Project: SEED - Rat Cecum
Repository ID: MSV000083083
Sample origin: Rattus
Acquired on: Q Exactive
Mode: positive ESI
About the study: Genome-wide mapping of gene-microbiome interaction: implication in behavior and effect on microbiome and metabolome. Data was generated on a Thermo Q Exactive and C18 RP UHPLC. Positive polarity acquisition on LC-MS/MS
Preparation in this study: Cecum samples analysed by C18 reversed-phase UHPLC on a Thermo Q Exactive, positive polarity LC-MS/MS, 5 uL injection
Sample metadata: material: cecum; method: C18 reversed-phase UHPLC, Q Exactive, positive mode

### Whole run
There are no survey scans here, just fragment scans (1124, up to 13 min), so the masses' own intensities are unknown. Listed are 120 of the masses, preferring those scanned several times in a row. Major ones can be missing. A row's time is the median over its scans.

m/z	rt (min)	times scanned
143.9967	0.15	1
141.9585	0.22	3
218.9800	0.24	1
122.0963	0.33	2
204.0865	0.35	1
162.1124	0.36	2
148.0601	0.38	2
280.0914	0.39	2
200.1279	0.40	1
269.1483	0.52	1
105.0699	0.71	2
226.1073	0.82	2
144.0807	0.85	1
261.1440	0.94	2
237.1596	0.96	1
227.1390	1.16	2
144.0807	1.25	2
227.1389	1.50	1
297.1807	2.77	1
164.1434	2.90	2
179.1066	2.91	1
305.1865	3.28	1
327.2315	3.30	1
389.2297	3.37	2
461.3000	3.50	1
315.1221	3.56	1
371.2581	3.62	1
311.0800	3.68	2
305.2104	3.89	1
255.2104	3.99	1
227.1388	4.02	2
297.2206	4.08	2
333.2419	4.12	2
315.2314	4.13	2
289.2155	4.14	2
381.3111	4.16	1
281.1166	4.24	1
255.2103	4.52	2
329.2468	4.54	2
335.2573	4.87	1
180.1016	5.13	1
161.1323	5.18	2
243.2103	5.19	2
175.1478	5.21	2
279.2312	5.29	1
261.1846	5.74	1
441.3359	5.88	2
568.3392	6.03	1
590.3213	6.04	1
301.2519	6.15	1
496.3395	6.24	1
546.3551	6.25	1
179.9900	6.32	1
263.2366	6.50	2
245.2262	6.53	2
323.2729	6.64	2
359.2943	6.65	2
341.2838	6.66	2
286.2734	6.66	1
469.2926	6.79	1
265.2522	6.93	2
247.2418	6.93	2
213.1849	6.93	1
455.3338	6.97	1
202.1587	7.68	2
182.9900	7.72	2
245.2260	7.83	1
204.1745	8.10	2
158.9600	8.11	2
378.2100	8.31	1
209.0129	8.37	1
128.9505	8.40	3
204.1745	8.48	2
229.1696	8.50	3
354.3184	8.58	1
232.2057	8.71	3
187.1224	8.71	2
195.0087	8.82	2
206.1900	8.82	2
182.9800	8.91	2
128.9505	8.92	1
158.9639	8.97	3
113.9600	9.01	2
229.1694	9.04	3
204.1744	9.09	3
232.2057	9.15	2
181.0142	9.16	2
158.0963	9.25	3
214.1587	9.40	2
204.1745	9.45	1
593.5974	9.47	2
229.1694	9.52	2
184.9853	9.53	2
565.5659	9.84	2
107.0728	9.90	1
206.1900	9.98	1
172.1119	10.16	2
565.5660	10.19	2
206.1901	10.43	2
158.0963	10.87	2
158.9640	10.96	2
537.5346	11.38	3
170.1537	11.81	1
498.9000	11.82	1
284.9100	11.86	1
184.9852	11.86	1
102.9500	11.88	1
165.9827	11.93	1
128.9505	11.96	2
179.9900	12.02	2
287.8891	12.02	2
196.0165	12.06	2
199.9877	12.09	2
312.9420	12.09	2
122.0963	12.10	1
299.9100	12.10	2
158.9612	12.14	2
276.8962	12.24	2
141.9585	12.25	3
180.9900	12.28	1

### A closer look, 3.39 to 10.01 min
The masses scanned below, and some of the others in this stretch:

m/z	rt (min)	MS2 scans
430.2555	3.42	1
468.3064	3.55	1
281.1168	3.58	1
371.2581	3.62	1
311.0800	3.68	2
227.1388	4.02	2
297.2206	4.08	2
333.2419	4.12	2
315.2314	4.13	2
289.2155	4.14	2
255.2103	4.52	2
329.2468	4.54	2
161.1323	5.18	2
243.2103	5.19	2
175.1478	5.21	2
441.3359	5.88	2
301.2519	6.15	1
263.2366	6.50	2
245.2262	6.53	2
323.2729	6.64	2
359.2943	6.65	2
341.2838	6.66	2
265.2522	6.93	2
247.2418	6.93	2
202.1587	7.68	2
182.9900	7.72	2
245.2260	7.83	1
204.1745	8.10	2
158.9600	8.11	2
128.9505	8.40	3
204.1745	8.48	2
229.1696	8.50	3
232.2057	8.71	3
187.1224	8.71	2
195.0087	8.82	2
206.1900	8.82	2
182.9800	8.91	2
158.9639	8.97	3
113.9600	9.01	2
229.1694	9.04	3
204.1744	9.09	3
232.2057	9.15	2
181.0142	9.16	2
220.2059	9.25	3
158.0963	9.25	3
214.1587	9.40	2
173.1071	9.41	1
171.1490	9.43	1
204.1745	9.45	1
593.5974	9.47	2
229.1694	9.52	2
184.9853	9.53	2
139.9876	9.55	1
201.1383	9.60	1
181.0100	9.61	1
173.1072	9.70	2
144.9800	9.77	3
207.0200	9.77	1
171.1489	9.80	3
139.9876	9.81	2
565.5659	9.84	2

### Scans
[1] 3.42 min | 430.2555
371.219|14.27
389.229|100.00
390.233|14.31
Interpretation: Composition C23H37NNaO5+; not identified further. Another ion of the same compound would help confirm this. Estimated probability 0.93.
Peaks:
371.219 = C21H32NaO4+ (loss of C2H5NO)
389.229 = C21H34NaO5+ (loss of C2H3N)

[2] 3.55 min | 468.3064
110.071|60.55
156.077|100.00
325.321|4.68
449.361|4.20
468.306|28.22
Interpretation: Composition C24H42N3O6+; not identified further. Estimated probability 0.95. Likely class: Carboxylic acids and derivatives.
Peaks:
110.071 = C5H8N3+
156.077 = C6H10N3O2+
468.306 = C24H42N3O6+ precursor
Ranked candidates for C24H41N3O6 [M+H]+:
CCCCCCCCC1OOC(CCCCCCCC(=O)NC(Cc2cnc[nH]2)C(=O)O)O1 (in silico): 10%
not listed: 90%

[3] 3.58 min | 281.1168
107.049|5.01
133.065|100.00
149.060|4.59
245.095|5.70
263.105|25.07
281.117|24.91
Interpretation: Composition C18H17O3+; not identified further. Estimated probability 0.98. Likely class: Furanoid lignans.
Peaks:
107.049 = C7H7O+
133.065 = C9H9O+
149.060 = C9H9O2+
245.095 = C18H13O+ (loss of 2 H2O)
263.105 = C18H15O2+ (loss of H2O)
281.117 = C18H17O3+ precursor

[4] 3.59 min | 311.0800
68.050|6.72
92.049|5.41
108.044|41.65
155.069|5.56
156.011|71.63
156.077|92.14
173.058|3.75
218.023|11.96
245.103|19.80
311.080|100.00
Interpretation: [M+H]+, C12H14N4O4S, COc1cc(NS(=O)(=O)c2ccc(N)cc2)nc(OC)n1, Sulfadimethoxine [level 2] Alternative with the same formula: Sulfadoxine (COc1ncnc(NS(=O)(=O)c2ccc(N)cc2)c1OC).
Peaks:
92.049 = C6H6N+
108.044 = C6H6NO+
156.011 = C6H6NO2S+
156.077 = C6H10N3O2+
218.023 = C6H8N3O4S+ (loss of C6H7N)
245.103 = C12H13N4O2+ (loss of H2O2S)
311.080 = C12H15N4O4S+ precursor

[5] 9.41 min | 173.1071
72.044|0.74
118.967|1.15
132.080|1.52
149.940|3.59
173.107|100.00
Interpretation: Ion formula probably C11H13N2+. This scan alone may not settle the call.

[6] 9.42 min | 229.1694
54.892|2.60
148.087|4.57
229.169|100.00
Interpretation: Ion formula probably C15H21N2+. This scan alone may not settle the call.

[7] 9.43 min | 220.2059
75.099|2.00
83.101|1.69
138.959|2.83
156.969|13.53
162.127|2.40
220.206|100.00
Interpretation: Likely inorganic or metal-containing ion. Estimated probability 0.80.

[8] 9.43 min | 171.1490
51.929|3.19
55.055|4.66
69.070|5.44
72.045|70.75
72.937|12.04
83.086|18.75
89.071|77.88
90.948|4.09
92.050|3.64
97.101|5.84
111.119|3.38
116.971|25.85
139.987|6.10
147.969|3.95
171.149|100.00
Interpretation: [M+H]+ of C9H18N2O; best candidate, uncertain: 3-Cyclohexyl-1,1-dimethylurea, CN(C)C(=O)NC1CCCCC1. Estimated probability 0.58.
Peaks:
55.055 = C4H7+
69.070 = C5H9+
72.045 = C3H6NO+ (loss of C6H13N)
83.086 = C6H11+ (loss of C3H8N2O)
89.071 = C3H9N2O+ (loss of C6H10)
92.050 = C6H6N+
97.101 = C7H13+ (loss of C2H6N2O)
171.149 = C9H19N2O+ precursor
Ranked candidates for C9H18N2O [M+H]+:
3-Cyclohexyl-1,1-dimethylurea, CN(C)C(=O)NC1CCCCC1: 58%
not listed: 42%

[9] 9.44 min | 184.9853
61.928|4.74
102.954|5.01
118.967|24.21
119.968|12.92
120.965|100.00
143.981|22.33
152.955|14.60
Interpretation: Likely inorganic or metal-containing ion. Estimated probability 0.80.

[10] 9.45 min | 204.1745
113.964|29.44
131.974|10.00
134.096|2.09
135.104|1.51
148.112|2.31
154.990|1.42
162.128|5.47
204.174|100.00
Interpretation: Ion formula probably C14H22N+. This scan alone may not settle the call.

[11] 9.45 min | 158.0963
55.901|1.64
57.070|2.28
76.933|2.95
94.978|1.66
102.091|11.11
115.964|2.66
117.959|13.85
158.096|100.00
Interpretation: Likely inorganic or metal-containing ion. This scan alone may not settle the call. Estimated probability 0.78.

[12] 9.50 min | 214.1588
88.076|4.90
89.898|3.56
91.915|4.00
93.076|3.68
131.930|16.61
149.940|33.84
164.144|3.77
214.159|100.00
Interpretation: Likely inorganic or metal-containing ion. This scan alone may not settle the call. Estimated probability 0.78.

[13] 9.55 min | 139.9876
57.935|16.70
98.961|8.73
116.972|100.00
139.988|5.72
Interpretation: Likely inorganic or metal-containing ion. Estimated probability 0.80.

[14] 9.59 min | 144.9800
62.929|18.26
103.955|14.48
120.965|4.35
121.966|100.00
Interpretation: Likely inorganic or metal-containing ion. This scan alone may not settle the call. Estimated probability 0.78.

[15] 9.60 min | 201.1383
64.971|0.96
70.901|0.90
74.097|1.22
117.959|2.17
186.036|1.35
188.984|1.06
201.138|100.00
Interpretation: Composition C13H17N2+; not identified further. This scan alone may not settle the call.

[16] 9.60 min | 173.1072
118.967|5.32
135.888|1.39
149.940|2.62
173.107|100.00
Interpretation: Ion formula probably C11H13N2+. This scan alone may not settle the call.

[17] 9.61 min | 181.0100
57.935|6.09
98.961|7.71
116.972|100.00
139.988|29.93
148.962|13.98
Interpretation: Likely inorganic or metal-containing ion. Estimated probability 0.80.

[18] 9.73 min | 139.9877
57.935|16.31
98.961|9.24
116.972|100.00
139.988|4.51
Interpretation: Likely inorganic or metal-containing ion. Estimated probability 0.80.

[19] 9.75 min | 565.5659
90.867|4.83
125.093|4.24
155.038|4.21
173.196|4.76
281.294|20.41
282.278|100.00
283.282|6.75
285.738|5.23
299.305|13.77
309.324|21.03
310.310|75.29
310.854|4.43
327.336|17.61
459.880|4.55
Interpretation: Likely N-[2-(hexadecanoylamino)ethyl]octadecanamide, CCCCCCCCCCCCCCCCCC(=O)NCCNC(=O)CCCCCCCCCCCCCCC or a close isomer (C36H72N2O2, [M+H]+). Estimated probability 0.73.
Peaks:
281.294 = C18H37N2+
282.278 = C18H36NO+
299.305 = C18H39N2O+
310.310 = C20H40NO+
327.336 = C20H43N2O+

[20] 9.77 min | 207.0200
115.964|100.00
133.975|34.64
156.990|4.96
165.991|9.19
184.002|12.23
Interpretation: Likely inorganic or metal-containing ion. This scan alone may not settle the call. Estimated probability 0.78.

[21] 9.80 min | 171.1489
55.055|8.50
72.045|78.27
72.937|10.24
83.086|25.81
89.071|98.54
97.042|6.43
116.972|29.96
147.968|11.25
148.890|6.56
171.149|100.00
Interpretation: [M+H]+ of C9H18N2O; best candidate, uncertain: 3-Cyclohexyl-1,1-dimethylurea, CN(C)C(=O)NC1CCCCC1. Estimated probability 0.58.
Peaks:
55.055 = C4H7+
72.045 = C3H6NO+ (loss of C6H13N)
83.086 = C6H11+ (loss of C3H8N2O)
89.071 = C3H9N2O+ (loss of C6H10)
171.149 = C9H19N2O+ precursor
Ranked candidates for C9H18N2O [M+H]+:
3-Cyclohexyl-1,1-dimethylurea, CN(C)C(=O)NC1CCCCC1: 58%
not listed: 42%

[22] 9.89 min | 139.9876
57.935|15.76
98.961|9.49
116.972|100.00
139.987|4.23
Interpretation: Likely inorganic or metal-containing ion. Estimated probability 0.80.

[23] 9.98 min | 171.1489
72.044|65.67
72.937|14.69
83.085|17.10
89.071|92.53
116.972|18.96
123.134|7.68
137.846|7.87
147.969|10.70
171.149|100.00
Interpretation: [M+H]+ of C9H18N2O; best candidate, uncertain: 3-Cyclohexyl-1,1-dimethylurea, CN(C)C(=O)NC1CCCCC1. Estimated probability 0.58.
Peaks:
72.044 = C3H6NO+ (loss of C6H13N)
83.085 = C6H11+ (loss of C3H8N2O)
89.071 = C3H9N2O+ (loss of C6H10)
171.149 = C9H19N2O+ precursor
Ranked candidates for C9H18N2O [M+H]+:
3-Cyclohexyl-1,1-dimethylurea, CN(C)C(=O)NC1CCCCC1: 58%
not listed: 42%

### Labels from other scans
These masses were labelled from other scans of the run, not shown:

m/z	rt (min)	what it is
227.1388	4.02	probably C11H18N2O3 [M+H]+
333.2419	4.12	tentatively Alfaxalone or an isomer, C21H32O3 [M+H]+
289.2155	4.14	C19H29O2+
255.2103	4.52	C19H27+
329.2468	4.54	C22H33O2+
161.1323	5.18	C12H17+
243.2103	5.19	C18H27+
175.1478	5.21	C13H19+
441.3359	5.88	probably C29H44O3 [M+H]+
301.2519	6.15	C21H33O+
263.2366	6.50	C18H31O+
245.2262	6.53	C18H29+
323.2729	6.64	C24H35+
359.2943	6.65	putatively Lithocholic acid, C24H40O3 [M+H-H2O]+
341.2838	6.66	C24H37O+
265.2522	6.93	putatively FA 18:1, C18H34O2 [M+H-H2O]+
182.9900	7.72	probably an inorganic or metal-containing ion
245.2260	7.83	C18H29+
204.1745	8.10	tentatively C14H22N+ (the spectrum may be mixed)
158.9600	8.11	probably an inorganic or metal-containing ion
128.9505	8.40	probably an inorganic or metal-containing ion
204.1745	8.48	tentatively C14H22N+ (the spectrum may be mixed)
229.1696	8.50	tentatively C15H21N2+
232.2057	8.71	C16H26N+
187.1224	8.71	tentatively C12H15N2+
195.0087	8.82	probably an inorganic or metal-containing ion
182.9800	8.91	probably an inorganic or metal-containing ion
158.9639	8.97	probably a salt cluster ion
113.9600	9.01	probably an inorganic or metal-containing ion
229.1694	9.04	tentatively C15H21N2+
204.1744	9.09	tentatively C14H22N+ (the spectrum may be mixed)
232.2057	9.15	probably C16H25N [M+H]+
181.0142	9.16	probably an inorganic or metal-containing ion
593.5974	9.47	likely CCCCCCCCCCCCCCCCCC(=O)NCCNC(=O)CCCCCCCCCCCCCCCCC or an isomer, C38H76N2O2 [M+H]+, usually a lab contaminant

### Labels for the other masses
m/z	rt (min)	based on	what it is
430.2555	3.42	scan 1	probably C23H37NNaO5+
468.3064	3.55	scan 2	C24H42N3O6+
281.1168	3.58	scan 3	C18H17O3+
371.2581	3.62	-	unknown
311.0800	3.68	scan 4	putatively Sulfadimethoxine or an isomer, C12H14N4O4S [M+H]+, often an added standard
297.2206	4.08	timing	probably [M+H-2H2O]+ of the molecule that gives 333.2419 (tentatively Alfaxalone or an isomer)
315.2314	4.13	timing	probably [M+H-H2O]+ of the molecule that gives 333.2419 (tentatively Alfaxalone or an isomer)
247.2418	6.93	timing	probably [M+H-2H2O]+ of the molecule that gives 265.2522 (putatively FA 18:1)
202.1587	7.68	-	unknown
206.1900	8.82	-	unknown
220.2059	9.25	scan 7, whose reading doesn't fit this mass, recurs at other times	unknown (perhaps background, or a peak's tail)
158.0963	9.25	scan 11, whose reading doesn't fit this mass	unknown
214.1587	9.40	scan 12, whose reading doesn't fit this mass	unknown
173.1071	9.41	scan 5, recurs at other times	tentatively C11H13N2+ (perhaps background, or a peak's tail)
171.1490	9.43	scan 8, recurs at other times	tentatively 3-Cyclohexyl-1,1-dimethylurea, C9H18N2O [M+H]+ (perhaps background, or a peak's tail)
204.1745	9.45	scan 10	tentatively C14H22N+
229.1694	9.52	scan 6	tentatively C15H21N2+
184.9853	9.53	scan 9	probably an inorganic or metal-containing ion
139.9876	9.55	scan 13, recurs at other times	probably an inorganic or metal-containing ion (perhaps background, or a peak's tail)
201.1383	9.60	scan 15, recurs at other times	probably C13H17N2+ (perhaps background, or a peak's tail)
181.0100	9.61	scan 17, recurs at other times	probably an inorganic or metal-containing ion (perhaps background, or a peak's tail)
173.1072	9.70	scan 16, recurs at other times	tentatively C11H13N2+ (perhaps background, or a peak's tail)
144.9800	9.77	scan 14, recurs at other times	probably an inorganic or metal-containing ion (perhaps background, or a peak's tail)
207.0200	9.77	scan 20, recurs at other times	probably an inorganic or metal-containing ion (perhaps background, or a peak's tail)
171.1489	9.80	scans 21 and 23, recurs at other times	tentatively 3-Cyclohexyl-1,1-dimethylurea, C9H18N2O [M+H]+ (perhaps background, or a peak's tail)
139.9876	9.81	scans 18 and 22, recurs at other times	probably an inorganic or metal-containing ion (perhaps background, or a peak's tail)
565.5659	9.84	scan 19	likely N-[2-(hexadecanoylamino)ethyl]octadecanamide or an isomer, C36H72N2O2 [M+H]+, usually a lab contaminant

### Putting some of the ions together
- At 4.12 min, 3 masses probably come from one molecule, tentatively Alfaxalone or an isomer (C21H32O3): 333.2419 [M+H]+, 315.2314 [M+H-H2O]+ and 297.2206 [M+H-2H2O]+.
- At 6.93 min, 2 masses probably come from one molecule, putatively FA 18:1 (C18H34O2): 265.2522 [M+H-H2O]+ and 247.2418 [M+H-2H2O]+.